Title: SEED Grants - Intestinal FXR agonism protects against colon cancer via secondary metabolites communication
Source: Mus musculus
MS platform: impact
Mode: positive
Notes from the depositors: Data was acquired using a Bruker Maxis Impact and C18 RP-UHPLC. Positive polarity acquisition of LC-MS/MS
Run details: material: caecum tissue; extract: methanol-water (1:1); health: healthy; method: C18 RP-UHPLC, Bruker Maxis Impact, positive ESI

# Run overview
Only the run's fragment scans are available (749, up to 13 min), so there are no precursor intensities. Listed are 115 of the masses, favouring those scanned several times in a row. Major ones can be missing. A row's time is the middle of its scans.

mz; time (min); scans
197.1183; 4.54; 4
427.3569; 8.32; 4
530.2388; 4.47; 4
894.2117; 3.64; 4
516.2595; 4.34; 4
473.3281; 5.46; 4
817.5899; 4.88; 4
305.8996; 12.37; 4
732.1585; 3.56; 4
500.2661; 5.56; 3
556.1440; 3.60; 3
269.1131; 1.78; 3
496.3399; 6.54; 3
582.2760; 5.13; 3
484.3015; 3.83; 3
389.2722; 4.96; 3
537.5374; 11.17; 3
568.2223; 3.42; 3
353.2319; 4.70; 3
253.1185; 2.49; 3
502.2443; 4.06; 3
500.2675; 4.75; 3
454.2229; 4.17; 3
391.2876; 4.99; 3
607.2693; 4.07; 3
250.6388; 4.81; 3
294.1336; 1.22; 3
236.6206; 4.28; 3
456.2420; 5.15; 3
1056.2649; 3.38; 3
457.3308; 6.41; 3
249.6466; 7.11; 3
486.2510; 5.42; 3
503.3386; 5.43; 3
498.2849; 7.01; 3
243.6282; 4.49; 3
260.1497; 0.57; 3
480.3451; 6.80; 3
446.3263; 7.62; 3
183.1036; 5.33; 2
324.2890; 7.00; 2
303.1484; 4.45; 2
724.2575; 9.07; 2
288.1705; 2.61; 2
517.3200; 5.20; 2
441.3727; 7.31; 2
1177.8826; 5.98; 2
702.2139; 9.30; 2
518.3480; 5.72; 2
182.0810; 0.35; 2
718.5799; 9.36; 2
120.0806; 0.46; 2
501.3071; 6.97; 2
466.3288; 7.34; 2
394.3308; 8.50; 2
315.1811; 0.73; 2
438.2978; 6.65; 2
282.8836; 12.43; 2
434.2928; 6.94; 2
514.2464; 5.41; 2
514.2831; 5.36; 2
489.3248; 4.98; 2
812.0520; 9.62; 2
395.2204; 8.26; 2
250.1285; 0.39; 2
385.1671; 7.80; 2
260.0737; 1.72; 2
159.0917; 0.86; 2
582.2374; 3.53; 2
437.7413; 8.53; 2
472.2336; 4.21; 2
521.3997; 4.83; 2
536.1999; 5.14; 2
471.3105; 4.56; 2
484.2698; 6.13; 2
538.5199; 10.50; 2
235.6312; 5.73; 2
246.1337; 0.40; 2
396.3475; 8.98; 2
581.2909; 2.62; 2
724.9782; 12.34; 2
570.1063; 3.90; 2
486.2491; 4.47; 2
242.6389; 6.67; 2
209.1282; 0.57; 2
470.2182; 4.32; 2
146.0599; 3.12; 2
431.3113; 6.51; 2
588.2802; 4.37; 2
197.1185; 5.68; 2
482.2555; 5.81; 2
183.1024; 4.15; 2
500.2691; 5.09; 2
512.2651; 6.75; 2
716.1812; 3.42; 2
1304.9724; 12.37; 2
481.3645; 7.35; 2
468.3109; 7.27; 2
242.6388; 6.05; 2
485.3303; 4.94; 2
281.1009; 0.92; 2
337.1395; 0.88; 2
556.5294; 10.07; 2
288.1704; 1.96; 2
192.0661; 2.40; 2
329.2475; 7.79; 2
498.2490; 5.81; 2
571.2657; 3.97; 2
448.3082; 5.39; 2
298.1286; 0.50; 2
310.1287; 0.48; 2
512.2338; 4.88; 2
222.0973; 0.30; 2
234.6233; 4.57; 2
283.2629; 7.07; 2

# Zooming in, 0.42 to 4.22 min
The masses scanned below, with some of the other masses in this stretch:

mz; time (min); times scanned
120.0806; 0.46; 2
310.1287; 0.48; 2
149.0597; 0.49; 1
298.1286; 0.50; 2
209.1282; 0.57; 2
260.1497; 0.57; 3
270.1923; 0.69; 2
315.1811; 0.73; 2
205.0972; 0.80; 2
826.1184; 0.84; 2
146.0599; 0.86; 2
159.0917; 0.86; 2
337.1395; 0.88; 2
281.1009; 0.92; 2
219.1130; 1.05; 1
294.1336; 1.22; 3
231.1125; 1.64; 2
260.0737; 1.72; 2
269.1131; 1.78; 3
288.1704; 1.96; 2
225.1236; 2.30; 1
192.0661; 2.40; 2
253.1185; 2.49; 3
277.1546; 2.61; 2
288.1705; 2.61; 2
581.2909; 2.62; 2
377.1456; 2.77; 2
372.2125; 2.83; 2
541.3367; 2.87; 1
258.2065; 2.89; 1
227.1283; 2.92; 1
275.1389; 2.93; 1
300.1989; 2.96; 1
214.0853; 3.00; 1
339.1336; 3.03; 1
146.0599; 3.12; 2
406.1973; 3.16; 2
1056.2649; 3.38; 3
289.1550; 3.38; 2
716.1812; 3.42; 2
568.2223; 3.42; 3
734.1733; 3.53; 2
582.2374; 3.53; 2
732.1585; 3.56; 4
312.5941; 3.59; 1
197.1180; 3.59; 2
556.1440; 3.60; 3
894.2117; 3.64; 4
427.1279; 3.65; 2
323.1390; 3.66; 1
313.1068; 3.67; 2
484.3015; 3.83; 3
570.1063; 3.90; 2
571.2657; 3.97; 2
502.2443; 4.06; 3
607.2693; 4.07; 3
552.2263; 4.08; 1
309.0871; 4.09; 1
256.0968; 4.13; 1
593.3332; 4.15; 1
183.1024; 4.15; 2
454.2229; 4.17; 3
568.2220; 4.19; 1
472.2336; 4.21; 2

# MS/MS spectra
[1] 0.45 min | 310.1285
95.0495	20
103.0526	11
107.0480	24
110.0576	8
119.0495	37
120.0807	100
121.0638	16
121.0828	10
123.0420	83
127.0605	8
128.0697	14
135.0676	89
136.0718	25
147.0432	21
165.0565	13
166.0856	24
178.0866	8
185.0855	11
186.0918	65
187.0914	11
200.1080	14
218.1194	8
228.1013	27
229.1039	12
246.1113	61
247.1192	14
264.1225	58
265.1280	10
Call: Ion C15H20NO6+, likely [M+H]+ of C15H19NO6; structure open. (p = 0.93). Class: Carboxylic acids and derivatives.
Peak assignments: 95.0495 = C6H7O+ | 119.0495 = C8H7O+ | 120.0807 = C8H10N+ | 121.0638 = C8H9O+ | 128.0697 = C6H10NO2+ | 135.0676 = C8H9NO+• | 147.0432 = C9H7O2+ | 165.0565 = C12H7N+• | 166.0856 = C9H12NO2+ | 178.0866 = C10H12NO2+ | 186.0918 = C12H12NO+ | 228.1013 = C14H14NO2+ | 246.1113 = C14H16NO3+ (CH2O2 + H2O lost) | 247.1192 = C14H17NO3+• | 264.1225 = C14H18NO4+ (CH2O2 lost)

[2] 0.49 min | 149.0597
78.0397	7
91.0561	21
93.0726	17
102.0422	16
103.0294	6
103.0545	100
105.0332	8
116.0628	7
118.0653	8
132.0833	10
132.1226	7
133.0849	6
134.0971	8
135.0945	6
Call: Ion C9H9O2+, likely [M+H]+ of C9H8O2; structure open. (p = 0.90).
Peak assignments: 103.0545 = C8H7+ (CH2O2 lost) | 105.0332 = C7H5O+ (C2H4O lost)

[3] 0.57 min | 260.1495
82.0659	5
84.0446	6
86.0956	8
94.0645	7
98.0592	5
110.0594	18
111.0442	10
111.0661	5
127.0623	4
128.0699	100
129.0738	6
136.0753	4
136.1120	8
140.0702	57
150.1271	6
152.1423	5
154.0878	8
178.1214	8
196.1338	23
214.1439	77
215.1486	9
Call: Ion C12H22NO5+, likely [M+H]+ of C12H21NO5; structure open. (p = 0.97). Class: Carboxylic acids and derivatives.
Peak assignments: 82.0659 = C5H8N+ | 84.0446 = C4H6NO+ | 86.0956 = C5H12N+ | 94.0645 = C6H8N+ | 98.0592 = C5H8NO+ | 110.0594 = C6H8NO+ | 111.0442 = C6H7O2+ | 128.0699 = C6H10NO2+ | 136.0753 = C8H10NO+ | 136.1120 = C9H14N+ | 140.0702 = C7H10NO2+ | 150.1271 = C10H16N+ | 152.1423 = C10H18N+ | 196.1338 = C11H18NO2+ (CH2O2 + H2O lost) | 214.1439 = C11H20NO3+ (CH2O2 lost)
Structure candidates for C12H21NO5 [M+H]+, most likely first: CC(=O)C(CCC(=O)O)NC(CC(C)C)C(=O)O (in silico) (17%) | none of these (83%)

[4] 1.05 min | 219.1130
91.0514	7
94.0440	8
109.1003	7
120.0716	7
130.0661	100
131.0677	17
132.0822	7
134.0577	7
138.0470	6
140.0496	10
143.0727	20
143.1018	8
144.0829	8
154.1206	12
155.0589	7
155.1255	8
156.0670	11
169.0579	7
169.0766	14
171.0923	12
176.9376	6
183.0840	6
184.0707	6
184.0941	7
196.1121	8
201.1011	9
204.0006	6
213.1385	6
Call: Ion formula C12H15N2O2+; adduct and structure open.

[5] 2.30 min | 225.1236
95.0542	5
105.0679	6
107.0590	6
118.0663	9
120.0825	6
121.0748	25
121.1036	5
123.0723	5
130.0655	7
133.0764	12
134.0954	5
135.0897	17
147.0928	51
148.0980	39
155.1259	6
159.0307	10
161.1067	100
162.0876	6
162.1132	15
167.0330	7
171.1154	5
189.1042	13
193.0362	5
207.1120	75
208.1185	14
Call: Tentative composition C11H17N2O3+. This ion alone may not settle the call. (p = 0.78).
Peak assignments: 130.0655 = C9H8N+ | 133.0764 = C8H9N2+ (C3H8O3 lost) | 134.0954 = C9H12N+ (C2H5NO3 lost) | 161.1067 = C10H13N2+ (CH2O2 + H2O lost) | 207.1120 = C11H15N2O2+ (H2O lost)

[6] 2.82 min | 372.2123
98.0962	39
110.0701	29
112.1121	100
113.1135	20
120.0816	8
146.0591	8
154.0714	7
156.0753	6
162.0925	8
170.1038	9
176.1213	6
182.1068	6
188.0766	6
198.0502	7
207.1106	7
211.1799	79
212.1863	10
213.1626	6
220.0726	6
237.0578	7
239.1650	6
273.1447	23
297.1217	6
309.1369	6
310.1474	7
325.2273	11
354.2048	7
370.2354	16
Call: Tentative composition C17H30N3O6+. This ion alone may not settle the call. (p = 0.53).
Peak assignments: 98.0962 = C6H12N+ | 112.1121 = C7H14N+ | 120.0816 = C8H10N+ | 146.0591 = C9H8NO+ | 154.0714 = C4H12NO5+ | 198.0502 = C7H8N3O4+ | 211.1799 = C12H23N2O+ | 213.1626 = C16H21+ | 273.1447 = C12H21N2O5+ (C5H9NO lost)

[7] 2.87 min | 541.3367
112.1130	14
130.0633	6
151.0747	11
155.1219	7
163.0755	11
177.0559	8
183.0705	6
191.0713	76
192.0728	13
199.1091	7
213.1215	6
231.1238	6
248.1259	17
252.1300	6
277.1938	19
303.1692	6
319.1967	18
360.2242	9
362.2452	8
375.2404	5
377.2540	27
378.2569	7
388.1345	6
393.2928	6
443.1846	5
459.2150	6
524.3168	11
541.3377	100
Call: Tentative composition C30H45N4O5+. This scan alone may not settle the call.

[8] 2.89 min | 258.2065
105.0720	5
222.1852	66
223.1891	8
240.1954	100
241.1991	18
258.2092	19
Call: Ion C14H28NO3+, likely [M+H]+ of C14H27NO3; structure open. (p = 0.90).
Peak assignments: 222.1852 = C14H24NO+ (2 H2O lost) | 240.1954 = C14H26NO2+ (H2O lost) | 258.2092 = C14H28NO3+ (precursor)
Structure candidates for C14H27NO3 [M+H]+, most likely first: CC1NC(CCCCCCCC(=O)O)CCC1O (12%) | none of these (88%)

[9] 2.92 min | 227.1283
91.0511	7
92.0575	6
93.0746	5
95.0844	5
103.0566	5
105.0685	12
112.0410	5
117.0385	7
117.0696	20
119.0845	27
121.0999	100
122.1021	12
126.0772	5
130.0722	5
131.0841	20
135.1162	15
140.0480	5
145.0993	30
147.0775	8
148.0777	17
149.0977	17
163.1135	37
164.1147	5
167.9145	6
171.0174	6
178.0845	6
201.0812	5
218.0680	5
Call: Ion formula C12H19O4+; adduct and structure open. This scan alone may not settle the call.

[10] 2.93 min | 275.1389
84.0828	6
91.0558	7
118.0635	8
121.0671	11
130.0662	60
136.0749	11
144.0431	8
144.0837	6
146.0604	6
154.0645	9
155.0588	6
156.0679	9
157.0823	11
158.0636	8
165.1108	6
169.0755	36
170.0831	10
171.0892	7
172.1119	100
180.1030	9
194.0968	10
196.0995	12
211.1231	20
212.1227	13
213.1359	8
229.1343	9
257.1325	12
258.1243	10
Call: Ion C15H19N2O3+, likely [M+H]+ of C15H18N2O3; structure open. (p = 0.77).
Peak assignments: 136.0749 = C8H10NO+ | 146.0604 = C9H8NO+ | 154.0645 = C11H8N+ | 169.0755 = C11H9N2+ | 170.0831 = C11H10N2+• | 172.1119 = C12H14N+ | 194.0968 = C14H12N+ | 196.0995 = C13H12N2+• | 211.1231 = C14H15N2+ (CH2O2 + H2O lost) | 229.1343 = C14H17N2O+ (CH2O2 lost)

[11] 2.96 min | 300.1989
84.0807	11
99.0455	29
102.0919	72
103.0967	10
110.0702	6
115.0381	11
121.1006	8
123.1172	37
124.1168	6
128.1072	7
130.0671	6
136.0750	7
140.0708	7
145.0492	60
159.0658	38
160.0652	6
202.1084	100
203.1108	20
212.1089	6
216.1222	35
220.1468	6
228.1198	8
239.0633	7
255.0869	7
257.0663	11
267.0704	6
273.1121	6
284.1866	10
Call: Probably not a sample metabolite as such: magnesium adduct ion, MgC12H31NO4Na+. (p = 0.56)

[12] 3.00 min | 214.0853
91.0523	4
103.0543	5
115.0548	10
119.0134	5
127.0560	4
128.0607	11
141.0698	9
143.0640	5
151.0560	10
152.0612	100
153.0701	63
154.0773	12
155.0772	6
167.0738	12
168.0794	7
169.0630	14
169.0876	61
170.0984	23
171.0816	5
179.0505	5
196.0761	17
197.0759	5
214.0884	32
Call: Likely 4-(4-aminophenyl)benzoic acid, Nc1ccc(-c2ccc(C(=O)O)cc2)cc1 (C13H11NO2, [M+H]+). (p = 0.74). Class: Benzene and substituted derivatives.
Peak assignments: 103.0543 = C8H7+ | 115.0548 = C9H7+ (C4H5NO2 lost) | 141.0698 = C11H9+ (C2H3NO2 lost) | 152.0612 = C12H8+• | 153.0701 = C12H9+ (CH3NO2 lost) | 154.0773 = C12H10+• | 167.0738 = C12H9N+• | 169.0876 = C12H11N+• | 196.0761 = C13H10NO+ (H2O lost) | 214.0884 = C13H12NO2+ (precursor)
Structure candidates for C13H11NO2 [M+H]+, most likely first: 4-(4-aminophenyl)benzoic acid, Nc1ccc(-c2ccc(C(=O)O)cc2)cc1 (74%) | none of these (26%)

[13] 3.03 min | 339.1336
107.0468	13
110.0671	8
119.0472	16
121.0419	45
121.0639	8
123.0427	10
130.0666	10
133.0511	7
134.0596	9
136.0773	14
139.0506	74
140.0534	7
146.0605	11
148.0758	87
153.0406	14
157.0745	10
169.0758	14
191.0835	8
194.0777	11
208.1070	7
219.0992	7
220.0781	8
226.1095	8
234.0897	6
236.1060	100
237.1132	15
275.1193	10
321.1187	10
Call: Ion C19H19N2O4+, likely [M+H]+ of C19H18N2O4; structure open. (p = 0.78).
Peak assignments: 121.0639 = C8H9O+ | 134.0596 = C8H8NO+ | 139.0506 = C6H7N2O2+ | 146.0605 = C9H8NO+ | 148.0758 = C9H10NO+ | 169.0758 = C11H9N2+ | 236.1060 = C16H14NO+

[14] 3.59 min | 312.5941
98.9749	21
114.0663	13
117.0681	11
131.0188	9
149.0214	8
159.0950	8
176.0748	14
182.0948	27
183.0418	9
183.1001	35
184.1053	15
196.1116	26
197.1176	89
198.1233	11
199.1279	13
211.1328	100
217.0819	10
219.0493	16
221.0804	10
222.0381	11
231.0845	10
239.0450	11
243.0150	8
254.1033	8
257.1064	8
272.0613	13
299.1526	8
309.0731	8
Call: Not annotated.

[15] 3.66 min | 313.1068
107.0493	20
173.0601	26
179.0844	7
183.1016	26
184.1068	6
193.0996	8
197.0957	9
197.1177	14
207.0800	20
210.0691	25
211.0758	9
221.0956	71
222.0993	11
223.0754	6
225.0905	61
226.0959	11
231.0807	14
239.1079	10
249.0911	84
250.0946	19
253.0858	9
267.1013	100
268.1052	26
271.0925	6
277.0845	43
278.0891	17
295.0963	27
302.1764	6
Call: Ion formula C18H17O5+; adduct and structure open. (p = 1.00).
Peak assignments: 107.0493 = C7H7O+ | 173.0601 = C11H9O2+ | 197.0957 = C14H13O+ | 207.0800 = C15H11O+ | 211.0758 = C14H11O2+ | 221.0956 = C16H13O+ (C2H4O4 lost) | 223.0754 = C15H11O2+ (C3H6O3 lost) | 225.0905 = C15H13O2+ (C3H4O3 lost) | 231.0807 = C17H11O+ | 249.0911 = C17H13O2+ (CH2O2 + H2O lost) | 253.0858 = C16H13O3+ (C2H4O2 lost) | 267.1013 = C17H15O3+ (CH2O2 lost) | 277.0845 = C18H13O3+ (2 H2O lost) | 295.0963 = C18H15O4+ (H2O lost)

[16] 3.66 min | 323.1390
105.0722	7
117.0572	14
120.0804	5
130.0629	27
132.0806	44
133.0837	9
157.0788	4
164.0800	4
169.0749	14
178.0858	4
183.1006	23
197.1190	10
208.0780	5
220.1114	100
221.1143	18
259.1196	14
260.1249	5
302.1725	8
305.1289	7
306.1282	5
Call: Ion C19H19N2O3+, likely [M+H]+ of C19H18N2O3; structure open. (p = 0.91).
Peak assignments: 117.0572 = C8H7N+• | 120.0804 = C8H10N+ | 132.0806 = C9H10N+ | 169.0749 = C11H9N2+ | 178.0858 = C10H12NO2+ | 197.1190 = C14H15N+• | 220.1114 = C16H14N+ | 259.1196 = C15H17NO3+• | 305.1289 = C19H17N2O2+ (H2O lost)
Structure candidates for C19H18N2O3 [M+H]+, most likely first: O=C(CNC(Cc1ccccc1)C(=O)O)c1c[nH]c2ccccc12 (in silico) (16%) | none of these (84%)

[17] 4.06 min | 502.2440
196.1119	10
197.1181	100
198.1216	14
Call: Tentative composition C27H36NO8+. This scan alone may not settle the call.

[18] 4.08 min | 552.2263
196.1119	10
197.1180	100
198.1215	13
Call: Tentative composition C23H38NO14+. This scan alone may not settle the call. (p = 0.73).
Peak assignments: 196.1119 = C14H14N+ | 197.1180 = C11H17O3+

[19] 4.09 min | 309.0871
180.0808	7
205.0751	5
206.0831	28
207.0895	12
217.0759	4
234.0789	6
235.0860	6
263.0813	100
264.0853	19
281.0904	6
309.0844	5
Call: Likely Flazin, O=C(O)c1cc2c([nH]c3ccccc32)c(-c2ccc(CO)o2)n1 (C17H12N2O4, [M+H]+). (p = 0.81). Class: Harmala alkaloids.
Peak assignments: 180.0808 = C13H10N+ | 205.0751 = C14H9N2+ | 206.0831 = C14H10N2+• | 217.0759 = C15H9N2+ (C2H4O4 lost) | 235.0860 = C15H11N2O+ (C2H2O3 lost) | 263.0813 = C16H11N2O2+ (CH2O2 lost) | 309.0844 = C17H13N2O4+ (precursor)
Structure candidates for C17H12N2O4 [M+H]+, most likely first: Flazin, O=C(O)c1cc2c([nH]c3ccccc32)c(-c2ccc(CO)o2)n1 (81%) | none of these (19%)

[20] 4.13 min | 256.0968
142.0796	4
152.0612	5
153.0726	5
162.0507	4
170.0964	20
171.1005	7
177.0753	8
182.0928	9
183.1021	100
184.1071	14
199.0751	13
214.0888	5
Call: Ion C15H14NO3+, likely [M+H]+ of C15H13NO3; structure open. Much of the strong signal is not assigned to this ion.

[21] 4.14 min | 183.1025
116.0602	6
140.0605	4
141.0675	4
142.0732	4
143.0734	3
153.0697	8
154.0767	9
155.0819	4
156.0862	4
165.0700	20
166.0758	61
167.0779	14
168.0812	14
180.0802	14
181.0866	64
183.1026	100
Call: Losses from the precursor: NH3 to 166.0758.

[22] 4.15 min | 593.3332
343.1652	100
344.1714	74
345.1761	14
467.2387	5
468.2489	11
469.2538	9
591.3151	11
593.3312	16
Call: Ion C33H45N4O6+, likely [M+H]+ of C33H44N4O6; structure open. (p = 0.88). Class: Tetrapyrroles and derivatives.
Peak assignments: 343.1652 = C19H23N2O4+ | 344.1714 = C19H24N2O4+• | 468.2489 = C26H34N3O5+ | 593.3312 = C33H45N4O6+ (precursor)
Structure candidates for C33H44N4O6 [M+H]+, most likely first: CCC1=C(C)C(=O)NC1CC1=NC(=Cc2[nH]c(CC3NC(=O)C(CC)C3C)c(C)c2CCC(=O)O)C(CCC(=O)O)=C1C (in silico) (12%) | CCC=C(C)C(Cc1[nH]c(C=C2N=C(CC3NC(=O)C(C)=C3CC)C(C)=C2CCC(=O)O)c(CCC(=O)O)c1C)NC=O (4%) | none of these (84%)

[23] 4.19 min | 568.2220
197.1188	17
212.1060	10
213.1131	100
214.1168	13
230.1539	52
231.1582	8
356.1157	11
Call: No confident match or formula.

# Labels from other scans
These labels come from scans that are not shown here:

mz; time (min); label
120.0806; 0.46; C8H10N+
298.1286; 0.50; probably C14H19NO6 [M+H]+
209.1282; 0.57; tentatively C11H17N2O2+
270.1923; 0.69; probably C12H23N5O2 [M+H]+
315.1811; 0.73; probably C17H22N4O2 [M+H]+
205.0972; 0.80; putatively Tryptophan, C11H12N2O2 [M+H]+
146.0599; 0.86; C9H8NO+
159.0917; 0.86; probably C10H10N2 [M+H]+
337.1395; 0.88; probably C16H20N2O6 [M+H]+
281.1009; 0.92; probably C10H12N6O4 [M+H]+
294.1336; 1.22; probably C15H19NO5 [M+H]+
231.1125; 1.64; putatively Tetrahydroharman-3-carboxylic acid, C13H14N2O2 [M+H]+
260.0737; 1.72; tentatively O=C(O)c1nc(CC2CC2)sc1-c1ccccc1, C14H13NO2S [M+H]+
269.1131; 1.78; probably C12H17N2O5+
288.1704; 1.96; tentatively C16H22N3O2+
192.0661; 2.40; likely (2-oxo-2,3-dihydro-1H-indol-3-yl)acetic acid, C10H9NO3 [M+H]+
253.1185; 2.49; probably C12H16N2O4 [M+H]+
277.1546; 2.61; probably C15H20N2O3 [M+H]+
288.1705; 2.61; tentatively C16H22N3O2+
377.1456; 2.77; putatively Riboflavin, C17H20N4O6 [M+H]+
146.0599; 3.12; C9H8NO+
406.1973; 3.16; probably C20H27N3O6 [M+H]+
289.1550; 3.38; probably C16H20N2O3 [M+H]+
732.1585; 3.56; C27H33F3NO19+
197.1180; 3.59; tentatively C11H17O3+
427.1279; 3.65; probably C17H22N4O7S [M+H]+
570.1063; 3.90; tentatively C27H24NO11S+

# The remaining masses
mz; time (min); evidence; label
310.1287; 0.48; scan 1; probably C15H19NO6 [M+H]+
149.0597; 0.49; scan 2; probably C9H8O2 [M+H]+
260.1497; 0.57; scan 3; probably C12H21NO5 [M+H]+
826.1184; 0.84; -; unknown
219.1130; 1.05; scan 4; probably C12H15N2O2+
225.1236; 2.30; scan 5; tentatively C11H17N2O3+
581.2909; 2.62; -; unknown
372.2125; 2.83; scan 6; tentatively C17H30N3O6+
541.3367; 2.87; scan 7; tentatively C30H45N4O5+
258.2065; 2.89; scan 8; probably C14H27NO3 [M+H]+
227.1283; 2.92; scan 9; probably C12H19O4+
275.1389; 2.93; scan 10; probably C15H18N2O3 [M+H]+
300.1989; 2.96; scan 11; probably a magnesium adduct ion
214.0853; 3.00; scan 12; likely 4-(4-aminophenyl)benzoic acid, C13H11NO2 [M+H]+
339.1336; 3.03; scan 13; probably C19H18N2O4 [M+H]+
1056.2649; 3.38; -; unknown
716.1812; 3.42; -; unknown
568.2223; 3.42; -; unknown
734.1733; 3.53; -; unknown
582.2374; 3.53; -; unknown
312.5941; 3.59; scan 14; unknown
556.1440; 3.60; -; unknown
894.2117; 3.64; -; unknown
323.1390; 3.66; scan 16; probably C19H18N2O3 [M+H]+
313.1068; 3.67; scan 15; C18H17O5+
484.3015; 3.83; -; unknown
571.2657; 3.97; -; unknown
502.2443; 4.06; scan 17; tentatively C27H36NO8+
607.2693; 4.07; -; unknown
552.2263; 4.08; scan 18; tentatively C23H38NO14+
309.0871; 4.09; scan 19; likely Flazin, C17H12N2O4 [M+H]+
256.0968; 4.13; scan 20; probably C15H13NO3 [M+H]+ (the spectrum may be mixed)
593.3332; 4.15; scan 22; probably C33H44N4O6 [M+H]+
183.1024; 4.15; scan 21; unknown
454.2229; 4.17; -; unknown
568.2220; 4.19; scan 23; unknown
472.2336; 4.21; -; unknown